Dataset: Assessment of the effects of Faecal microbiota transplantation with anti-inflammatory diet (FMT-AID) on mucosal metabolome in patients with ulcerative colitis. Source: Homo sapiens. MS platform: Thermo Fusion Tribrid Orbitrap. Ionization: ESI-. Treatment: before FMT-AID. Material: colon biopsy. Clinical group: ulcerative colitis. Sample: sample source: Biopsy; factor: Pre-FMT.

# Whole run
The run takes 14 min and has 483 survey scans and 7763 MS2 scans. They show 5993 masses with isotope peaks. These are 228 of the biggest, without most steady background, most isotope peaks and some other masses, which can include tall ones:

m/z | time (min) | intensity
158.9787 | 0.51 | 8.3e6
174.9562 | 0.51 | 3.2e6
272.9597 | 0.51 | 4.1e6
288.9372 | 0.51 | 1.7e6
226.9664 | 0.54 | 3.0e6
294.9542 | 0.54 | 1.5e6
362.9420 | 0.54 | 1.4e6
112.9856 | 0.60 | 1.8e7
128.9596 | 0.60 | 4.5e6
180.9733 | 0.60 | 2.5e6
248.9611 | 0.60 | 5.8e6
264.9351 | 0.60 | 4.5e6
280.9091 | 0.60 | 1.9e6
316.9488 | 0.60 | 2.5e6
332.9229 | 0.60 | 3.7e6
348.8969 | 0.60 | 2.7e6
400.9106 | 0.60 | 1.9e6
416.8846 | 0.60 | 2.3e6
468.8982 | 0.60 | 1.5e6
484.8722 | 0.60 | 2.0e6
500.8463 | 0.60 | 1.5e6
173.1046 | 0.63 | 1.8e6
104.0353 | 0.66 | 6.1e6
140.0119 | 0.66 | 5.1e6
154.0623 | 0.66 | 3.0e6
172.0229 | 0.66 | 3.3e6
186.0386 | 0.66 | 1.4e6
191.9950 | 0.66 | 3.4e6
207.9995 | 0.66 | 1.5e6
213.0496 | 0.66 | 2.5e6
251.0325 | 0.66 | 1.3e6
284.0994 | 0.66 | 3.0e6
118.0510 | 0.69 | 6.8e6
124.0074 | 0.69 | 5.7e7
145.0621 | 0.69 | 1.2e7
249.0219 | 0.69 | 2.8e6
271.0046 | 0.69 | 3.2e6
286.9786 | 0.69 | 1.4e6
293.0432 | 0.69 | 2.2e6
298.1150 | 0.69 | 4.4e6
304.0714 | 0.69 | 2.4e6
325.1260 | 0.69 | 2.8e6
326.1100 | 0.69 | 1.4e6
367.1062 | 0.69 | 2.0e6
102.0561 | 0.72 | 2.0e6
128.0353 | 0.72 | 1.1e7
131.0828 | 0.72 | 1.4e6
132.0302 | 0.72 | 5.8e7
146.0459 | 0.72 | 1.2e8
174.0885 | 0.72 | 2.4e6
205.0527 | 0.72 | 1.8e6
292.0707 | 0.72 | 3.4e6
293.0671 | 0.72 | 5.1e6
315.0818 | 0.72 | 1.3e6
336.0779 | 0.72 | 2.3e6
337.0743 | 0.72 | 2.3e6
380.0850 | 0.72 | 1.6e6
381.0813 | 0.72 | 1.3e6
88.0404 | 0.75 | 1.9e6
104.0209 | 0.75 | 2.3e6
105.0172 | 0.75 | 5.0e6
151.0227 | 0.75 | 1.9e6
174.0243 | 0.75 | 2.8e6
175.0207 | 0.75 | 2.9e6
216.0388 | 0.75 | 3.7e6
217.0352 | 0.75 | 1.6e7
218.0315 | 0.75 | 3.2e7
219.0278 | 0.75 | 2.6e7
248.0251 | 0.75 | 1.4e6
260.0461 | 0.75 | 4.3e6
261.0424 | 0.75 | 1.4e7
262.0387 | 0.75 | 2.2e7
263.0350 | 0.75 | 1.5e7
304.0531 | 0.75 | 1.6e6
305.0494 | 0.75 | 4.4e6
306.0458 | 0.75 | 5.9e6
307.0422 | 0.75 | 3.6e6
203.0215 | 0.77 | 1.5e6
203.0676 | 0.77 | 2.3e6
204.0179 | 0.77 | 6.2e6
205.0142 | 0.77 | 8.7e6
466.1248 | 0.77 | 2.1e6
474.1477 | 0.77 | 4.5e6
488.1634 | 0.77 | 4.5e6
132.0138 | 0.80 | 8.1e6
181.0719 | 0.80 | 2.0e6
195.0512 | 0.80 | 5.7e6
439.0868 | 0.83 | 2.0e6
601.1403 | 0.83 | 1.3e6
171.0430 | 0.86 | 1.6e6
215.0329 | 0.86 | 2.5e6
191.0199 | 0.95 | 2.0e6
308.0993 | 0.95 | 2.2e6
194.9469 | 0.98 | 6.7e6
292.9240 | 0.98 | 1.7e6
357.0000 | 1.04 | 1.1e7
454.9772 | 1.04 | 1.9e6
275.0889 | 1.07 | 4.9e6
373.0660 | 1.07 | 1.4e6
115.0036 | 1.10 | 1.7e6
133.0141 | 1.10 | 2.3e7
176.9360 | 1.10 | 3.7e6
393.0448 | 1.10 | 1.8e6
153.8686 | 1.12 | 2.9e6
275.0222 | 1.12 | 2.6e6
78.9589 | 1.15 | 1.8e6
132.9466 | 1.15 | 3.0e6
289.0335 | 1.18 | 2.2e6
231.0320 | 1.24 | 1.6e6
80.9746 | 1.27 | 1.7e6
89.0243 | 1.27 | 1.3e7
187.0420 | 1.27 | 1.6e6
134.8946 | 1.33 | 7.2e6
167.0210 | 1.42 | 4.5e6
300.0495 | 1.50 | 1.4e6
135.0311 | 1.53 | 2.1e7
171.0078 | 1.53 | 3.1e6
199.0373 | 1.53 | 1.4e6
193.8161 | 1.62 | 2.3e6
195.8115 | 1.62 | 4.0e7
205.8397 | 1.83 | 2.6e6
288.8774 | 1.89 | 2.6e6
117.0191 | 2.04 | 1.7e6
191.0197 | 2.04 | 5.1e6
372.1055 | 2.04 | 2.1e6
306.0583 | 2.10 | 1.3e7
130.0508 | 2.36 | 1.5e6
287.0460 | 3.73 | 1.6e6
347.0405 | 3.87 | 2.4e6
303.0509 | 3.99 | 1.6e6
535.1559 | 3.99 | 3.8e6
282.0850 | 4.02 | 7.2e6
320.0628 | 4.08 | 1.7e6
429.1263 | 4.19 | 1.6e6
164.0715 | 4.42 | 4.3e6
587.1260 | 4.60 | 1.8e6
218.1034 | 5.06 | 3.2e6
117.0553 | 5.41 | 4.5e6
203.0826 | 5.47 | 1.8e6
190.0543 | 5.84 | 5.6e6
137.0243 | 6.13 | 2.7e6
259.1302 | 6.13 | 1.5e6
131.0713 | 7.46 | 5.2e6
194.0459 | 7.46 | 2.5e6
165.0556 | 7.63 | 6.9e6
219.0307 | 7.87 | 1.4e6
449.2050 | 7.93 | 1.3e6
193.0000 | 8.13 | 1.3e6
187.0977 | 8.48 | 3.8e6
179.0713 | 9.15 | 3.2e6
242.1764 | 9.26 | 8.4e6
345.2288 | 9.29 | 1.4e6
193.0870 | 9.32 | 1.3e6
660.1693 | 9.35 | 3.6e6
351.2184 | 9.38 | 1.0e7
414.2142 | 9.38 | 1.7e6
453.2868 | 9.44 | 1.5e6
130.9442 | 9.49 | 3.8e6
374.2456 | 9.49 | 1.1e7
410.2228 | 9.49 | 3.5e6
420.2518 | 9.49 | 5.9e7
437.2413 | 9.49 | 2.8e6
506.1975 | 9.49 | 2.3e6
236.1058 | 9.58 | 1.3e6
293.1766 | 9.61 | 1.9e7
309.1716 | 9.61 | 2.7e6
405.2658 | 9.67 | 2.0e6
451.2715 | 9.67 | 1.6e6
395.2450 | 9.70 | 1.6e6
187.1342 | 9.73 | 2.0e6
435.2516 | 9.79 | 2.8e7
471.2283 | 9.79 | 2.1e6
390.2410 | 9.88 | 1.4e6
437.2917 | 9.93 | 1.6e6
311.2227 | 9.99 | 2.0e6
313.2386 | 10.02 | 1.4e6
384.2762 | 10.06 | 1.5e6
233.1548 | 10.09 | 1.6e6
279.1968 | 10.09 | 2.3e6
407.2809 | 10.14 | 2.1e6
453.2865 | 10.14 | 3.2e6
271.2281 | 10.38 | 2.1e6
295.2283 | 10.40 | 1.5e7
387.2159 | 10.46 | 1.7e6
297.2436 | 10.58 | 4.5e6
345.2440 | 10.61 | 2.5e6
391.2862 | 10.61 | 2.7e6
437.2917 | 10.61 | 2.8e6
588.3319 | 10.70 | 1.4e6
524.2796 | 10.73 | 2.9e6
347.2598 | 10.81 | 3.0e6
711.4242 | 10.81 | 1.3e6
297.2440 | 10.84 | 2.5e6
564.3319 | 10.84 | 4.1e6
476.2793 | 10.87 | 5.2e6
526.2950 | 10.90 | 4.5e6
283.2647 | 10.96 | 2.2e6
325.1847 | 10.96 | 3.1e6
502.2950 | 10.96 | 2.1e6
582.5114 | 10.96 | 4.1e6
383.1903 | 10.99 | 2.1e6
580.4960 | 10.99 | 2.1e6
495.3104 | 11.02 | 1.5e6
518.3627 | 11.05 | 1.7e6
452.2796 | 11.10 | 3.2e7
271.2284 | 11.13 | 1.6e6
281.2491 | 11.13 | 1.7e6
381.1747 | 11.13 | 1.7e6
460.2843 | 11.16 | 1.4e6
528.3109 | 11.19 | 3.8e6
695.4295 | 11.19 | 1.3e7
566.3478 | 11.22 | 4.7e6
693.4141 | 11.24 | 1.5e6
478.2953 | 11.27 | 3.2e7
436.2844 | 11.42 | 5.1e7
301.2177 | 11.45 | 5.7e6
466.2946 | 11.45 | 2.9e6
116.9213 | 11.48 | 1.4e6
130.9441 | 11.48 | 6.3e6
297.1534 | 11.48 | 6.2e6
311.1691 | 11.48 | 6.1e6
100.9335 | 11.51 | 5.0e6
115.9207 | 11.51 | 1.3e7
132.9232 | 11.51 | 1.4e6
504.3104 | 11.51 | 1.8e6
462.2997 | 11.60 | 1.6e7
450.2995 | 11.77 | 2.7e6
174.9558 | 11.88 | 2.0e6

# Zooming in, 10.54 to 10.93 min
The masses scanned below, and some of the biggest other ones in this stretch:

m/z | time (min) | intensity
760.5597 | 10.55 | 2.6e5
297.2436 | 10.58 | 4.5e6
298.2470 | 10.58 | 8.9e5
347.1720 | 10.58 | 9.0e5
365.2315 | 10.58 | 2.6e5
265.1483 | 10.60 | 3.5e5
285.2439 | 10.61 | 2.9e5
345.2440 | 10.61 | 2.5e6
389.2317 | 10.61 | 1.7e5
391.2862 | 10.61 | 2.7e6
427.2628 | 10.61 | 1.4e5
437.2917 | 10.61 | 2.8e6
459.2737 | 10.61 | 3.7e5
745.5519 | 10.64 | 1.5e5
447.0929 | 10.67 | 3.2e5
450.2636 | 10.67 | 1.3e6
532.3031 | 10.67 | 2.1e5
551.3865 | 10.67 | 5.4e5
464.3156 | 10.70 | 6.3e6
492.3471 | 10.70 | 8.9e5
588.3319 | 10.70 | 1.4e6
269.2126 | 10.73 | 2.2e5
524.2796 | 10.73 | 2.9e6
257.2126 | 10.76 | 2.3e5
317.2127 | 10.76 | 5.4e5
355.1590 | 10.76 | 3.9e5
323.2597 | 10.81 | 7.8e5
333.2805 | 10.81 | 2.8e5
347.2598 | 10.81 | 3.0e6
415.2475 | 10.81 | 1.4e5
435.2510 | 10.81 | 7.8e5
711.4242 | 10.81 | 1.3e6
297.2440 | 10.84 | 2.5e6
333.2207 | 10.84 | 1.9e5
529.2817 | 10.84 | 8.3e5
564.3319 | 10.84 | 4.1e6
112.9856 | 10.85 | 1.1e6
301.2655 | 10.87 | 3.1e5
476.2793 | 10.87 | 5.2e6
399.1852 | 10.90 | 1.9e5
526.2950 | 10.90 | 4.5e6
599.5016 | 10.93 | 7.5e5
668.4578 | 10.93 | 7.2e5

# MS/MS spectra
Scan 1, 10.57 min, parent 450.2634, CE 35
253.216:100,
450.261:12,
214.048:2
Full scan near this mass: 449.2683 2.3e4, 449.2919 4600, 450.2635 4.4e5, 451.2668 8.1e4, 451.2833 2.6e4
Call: Lipid: LPE 16:1 (C21H42NO7P, [M-H]-).

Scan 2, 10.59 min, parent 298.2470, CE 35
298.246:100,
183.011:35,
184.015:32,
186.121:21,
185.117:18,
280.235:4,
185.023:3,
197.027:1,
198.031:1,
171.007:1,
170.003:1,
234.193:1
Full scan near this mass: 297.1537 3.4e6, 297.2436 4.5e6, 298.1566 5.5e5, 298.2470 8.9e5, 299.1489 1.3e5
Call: Ion formula C18H33O3-; adduct and structure open. What was isolated is the M+1 isotope of that ion.

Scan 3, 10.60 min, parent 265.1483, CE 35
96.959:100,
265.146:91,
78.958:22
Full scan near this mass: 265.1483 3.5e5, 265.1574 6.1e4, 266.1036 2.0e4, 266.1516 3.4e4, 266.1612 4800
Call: Likely Dodecyl sulfate, CCCCCCCCCCCCOS(=O)(=O)O or a close isomer (C12H26O4S, [M-H]-). Class: Organic sulfuric acids and derivatives.

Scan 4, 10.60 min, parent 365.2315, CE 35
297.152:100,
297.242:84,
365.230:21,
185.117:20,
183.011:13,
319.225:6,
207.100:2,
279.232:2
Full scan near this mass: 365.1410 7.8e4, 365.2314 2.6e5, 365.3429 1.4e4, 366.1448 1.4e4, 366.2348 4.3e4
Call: Ion formula C19H34NaO5-; adduct and structure open. Another ion of the same compound would help confirm this.

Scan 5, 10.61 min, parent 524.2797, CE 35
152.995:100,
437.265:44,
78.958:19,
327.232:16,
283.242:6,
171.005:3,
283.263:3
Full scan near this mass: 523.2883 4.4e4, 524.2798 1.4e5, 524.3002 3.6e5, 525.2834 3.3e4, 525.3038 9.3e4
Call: Assigned product ions: 327.232 C22H31O2-, 152.995 C3H6O5P-, 78.958 O3P-. C27H43NO7P-; most likely C27H44NO7P as [M-H]-. No structure assigned. Class: Glycerophospholipids. The spectrum may be mixed.

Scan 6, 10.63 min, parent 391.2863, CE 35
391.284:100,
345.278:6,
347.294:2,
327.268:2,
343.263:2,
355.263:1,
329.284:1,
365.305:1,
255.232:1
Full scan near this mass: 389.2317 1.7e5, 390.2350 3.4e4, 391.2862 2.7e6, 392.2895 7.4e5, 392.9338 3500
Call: [M-H]-, C24H40O4, OC1CC2C(CCC3CC(O)CCC32C)C2CCC(C(C)CCC(=O)O)C12C, Deoxycholic acid [level 2]. (Steroids and steroid derivatives)

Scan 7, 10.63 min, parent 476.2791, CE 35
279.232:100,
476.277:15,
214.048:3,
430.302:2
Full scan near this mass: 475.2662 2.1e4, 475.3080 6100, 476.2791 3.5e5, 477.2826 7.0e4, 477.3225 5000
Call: Fragments are those of a lysophosphatidylethanolamine. Mass fits LPE 18:2, C23H44NO7P, as [M-H]-.

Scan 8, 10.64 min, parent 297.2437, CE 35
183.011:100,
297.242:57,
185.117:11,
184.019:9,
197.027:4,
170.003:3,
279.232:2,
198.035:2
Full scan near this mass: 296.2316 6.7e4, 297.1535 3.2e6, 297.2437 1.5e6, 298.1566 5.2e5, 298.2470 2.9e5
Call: C18H33O3-; most likely C18H34O3 as [M-H]-. No structure assigned. The spectrum may be mixed.

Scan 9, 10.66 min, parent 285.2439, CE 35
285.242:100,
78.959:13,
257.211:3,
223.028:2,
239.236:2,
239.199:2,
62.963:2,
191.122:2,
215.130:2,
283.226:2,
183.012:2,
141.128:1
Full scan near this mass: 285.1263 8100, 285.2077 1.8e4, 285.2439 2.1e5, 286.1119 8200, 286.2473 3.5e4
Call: Fragments: 257.211 C15H29O3-, 239.236 C16H31O-, 141.128 C9H17O-. Ion formula probably C17H33O3-.

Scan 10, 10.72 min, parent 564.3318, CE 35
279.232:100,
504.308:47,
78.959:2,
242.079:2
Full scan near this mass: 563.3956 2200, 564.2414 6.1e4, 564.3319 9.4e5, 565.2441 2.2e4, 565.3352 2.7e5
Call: Assigned ions: 504.308 C25H47NO7P-, 279.232 C18H31O2-. LPC 18:2, C26H50NO7P, [M+HCOO]-; lysophosphatidylcholine by its class-specific fragments.

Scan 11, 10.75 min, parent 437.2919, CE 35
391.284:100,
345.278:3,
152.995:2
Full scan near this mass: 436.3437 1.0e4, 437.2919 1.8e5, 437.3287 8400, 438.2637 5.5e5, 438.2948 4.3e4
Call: Comes out with scan 6, and the two masses fit one molecule, C24H40O4, as [M-H]- there and [M+HCOO]- here. That would make the ion C25H41O6-.

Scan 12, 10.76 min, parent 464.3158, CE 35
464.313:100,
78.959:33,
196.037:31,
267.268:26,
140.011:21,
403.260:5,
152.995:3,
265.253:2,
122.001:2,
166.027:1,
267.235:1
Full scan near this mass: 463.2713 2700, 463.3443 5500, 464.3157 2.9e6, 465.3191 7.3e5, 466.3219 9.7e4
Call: Ion formula C23H47NO6P-; adduct and structure open. Class: Glycerophospholipids.

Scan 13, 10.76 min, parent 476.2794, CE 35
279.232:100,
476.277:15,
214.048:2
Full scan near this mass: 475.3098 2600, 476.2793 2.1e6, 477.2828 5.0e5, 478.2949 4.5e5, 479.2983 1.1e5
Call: C23H43NO7P-; most likely C23H44NO7P as [M-H]-. No structure assigned. Class: Glycerophospholipids.

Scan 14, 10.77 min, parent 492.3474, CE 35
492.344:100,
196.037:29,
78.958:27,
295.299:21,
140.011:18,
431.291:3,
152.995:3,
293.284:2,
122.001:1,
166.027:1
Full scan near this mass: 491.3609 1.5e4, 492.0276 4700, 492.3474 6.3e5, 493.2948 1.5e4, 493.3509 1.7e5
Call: Fragment formulas: 196.037 C5H11NO5P-, 78.958 O3P-. Ion formula C25H51NO6P-; adduct and structure open. Class: Glycerophospholipids.

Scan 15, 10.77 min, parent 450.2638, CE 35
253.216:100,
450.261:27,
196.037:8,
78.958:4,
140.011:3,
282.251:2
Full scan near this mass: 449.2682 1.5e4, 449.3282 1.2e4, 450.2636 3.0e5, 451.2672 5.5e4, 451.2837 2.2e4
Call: Fragment formulas: 253.216 C16H29O2-, 196.037 C5H11NO5P-. [M-H]- of LPE 16:1, C21H42NO7P (rule-based lipid annotation).

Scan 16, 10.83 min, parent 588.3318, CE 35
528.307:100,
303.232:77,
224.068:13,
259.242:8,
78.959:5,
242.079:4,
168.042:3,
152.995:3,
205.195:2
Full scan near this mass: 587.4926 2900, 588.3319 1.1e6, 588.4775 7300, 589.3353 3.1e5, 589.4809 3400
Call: Peaks explained: 528.307 C27H47NO7P-, 303.232 C20H31O2-. Fragments are those of a lysophosphatidylcholine. Mass fits LPC 20:4, C28H50NO7P, as [M+HCOO]-.

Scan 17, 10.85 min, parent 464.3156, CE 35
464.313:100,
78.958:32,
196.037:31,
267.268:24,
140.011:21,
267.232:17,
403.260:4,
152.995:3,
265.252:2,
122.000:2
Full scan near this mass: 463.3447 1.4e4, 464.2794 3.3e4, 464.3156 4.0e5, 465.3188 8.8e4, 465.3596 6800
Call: Ion formula C23H47NO6P-; adduct and structure open. Class: Glycerophospholipids.

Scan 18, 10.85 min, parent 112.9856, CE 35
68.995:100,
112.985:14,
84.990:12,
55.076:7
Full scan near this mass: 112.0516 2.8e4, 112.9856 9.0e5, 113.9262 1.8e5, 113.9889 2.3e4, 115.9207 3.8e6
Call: C2F3O2-; most likely C2HF3O2 as [M-H]-. No structure assigned. Class: Carboxylic acids and derivatives.
Chance of each structure for C2HF3O2 [M-H]-:
- 0.41 Trifluoroacetic acid, O=C(O)C(F)(F)F
- 0.19 2,2-difluoro-2-hydroxyacetyl fluoride, O=C(F)C(O)(F)F
- 0.03 difluoromethyl carbonofluoridate, O=C(F)OC(F)F
- 0.37 none of these

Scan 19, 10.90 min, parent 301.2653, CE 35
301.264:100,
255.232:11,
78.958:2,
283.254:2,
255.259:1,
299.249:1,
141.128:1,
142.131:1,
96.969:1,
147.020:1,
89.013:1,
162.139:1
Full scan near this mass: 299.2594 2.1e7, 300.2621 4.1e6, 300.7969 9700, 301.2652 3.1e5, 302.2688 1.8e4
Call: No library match. No formula scored well. Neutral losses: CH2O2 to 255.259.

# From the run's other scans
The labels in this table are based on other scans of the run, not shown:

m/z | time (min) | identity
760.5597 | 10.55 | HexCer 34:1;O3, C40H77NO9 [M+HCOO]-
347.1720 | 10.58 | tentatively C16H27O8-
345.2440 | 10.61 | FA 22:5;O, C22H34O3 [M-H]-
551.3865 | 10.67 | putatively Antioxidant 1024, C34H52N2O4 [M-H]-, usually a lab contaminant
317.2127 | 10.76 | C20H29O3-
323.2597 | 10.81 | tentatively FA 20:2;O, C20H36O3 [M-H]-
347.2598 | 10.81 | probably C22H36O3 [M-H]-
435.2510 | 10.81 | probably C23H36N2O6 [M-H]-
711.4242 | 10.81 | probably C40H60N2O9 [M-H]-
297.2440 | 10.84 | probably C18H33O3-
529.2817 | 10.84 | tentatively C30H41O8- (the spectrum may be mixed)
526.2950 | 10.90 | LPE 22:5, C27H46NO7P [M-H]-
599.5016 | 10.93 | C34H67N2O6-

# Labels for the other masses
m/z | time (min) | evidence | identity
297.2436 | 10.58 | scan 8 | probably C18H34O3 [M-H]- (the spectrum may be mixed)
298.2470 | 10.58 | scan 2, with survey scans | probably an isotope peak of 297.2436
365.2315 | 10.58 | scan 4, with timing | probably [M-H+HCOONa]- of the molecule that gives 297.2436 (C18H34O3)
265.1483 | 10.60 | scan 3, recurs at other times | likely Dodecyl sulfate or an isomer, C12H26O4S [M-H]-, usually a lab contaminant (perhaps background, or a peak's tail)
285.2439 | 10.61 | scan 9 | tentatively C17H33O3-
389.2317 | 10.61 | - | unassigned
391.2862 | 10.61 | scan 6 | putatively Deoxycholic acid, C24H40O4 [M-H]-
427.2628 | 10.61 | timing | probably [M+Cl]- of the molecule that gives 391.2862 (putatively Deoxycholic acid)
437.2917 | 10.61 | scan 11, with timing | probably [M+HCOO]- of the molecule that gives 391.2862 (putatively Deoxycholic acid)
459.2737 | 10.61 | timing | probably [M-H+HCOONa]- of the molecule that gives 391.2862 (putatively Deoxycholic acid)
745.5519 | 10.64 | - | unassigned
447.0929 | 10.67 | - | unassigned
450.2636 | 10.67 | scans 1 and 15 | LPE 16:1, C21H42NO7P [M-H]-
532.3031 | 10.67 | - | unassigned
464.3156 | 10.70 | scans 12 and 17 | C23H47NO6P-
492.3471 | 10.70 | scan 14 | C25H51NO6P-
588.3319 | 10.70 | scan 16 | LPC 20:4, C28H50NO7P [M+HCOO]-
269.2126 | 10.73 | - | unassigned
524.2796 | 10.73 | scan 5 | probably C27H44NO7P [M-H]- (the spectrum may be mixed)
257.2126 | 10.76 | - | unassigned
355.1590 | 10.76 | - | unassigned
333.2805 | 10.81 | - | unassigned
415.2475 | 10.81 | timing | probably [M-H+HCOONa]- of the molecule that gives 347.2598 (C22H36O3)
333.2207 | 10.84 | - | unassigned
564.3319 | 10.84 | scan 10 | LPC 18:2, C26H50NO7P [M+HCOO]-
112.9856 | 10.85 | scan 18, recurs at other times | probably C2HF3O2 [M-H]- (perhaps background, or a peak's tail)
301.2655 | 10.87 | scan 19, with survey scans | probably an isotope peak of 299.2594
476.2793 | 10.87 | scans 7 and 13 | LPE 18:2, C23H44NO7P [M-H]-
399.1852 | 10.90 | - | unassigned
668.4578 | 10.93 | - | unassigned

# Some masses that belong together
- At 10.58 min, 2 masses probably come from one molecule, C18H34O3: 297.2436 [M-H]- and 365.2315 [M-H+HCOONa]-.
- At 10.61 min, 4 masses probably come from one molecule, putatively Deoxycholic acid (C24H40O4): 391.2862 [M-H]-, 437.2917 [M+HCOO]-, 427.2628 [M+Cl]- and 459.2737 [M-H+HCOONa]-.
- At 10.81 min, 2 masses probably come from one molecule, C22H36O3: 347.2598 [M-H]- and 415.2475 [M-H+HCOONa]-.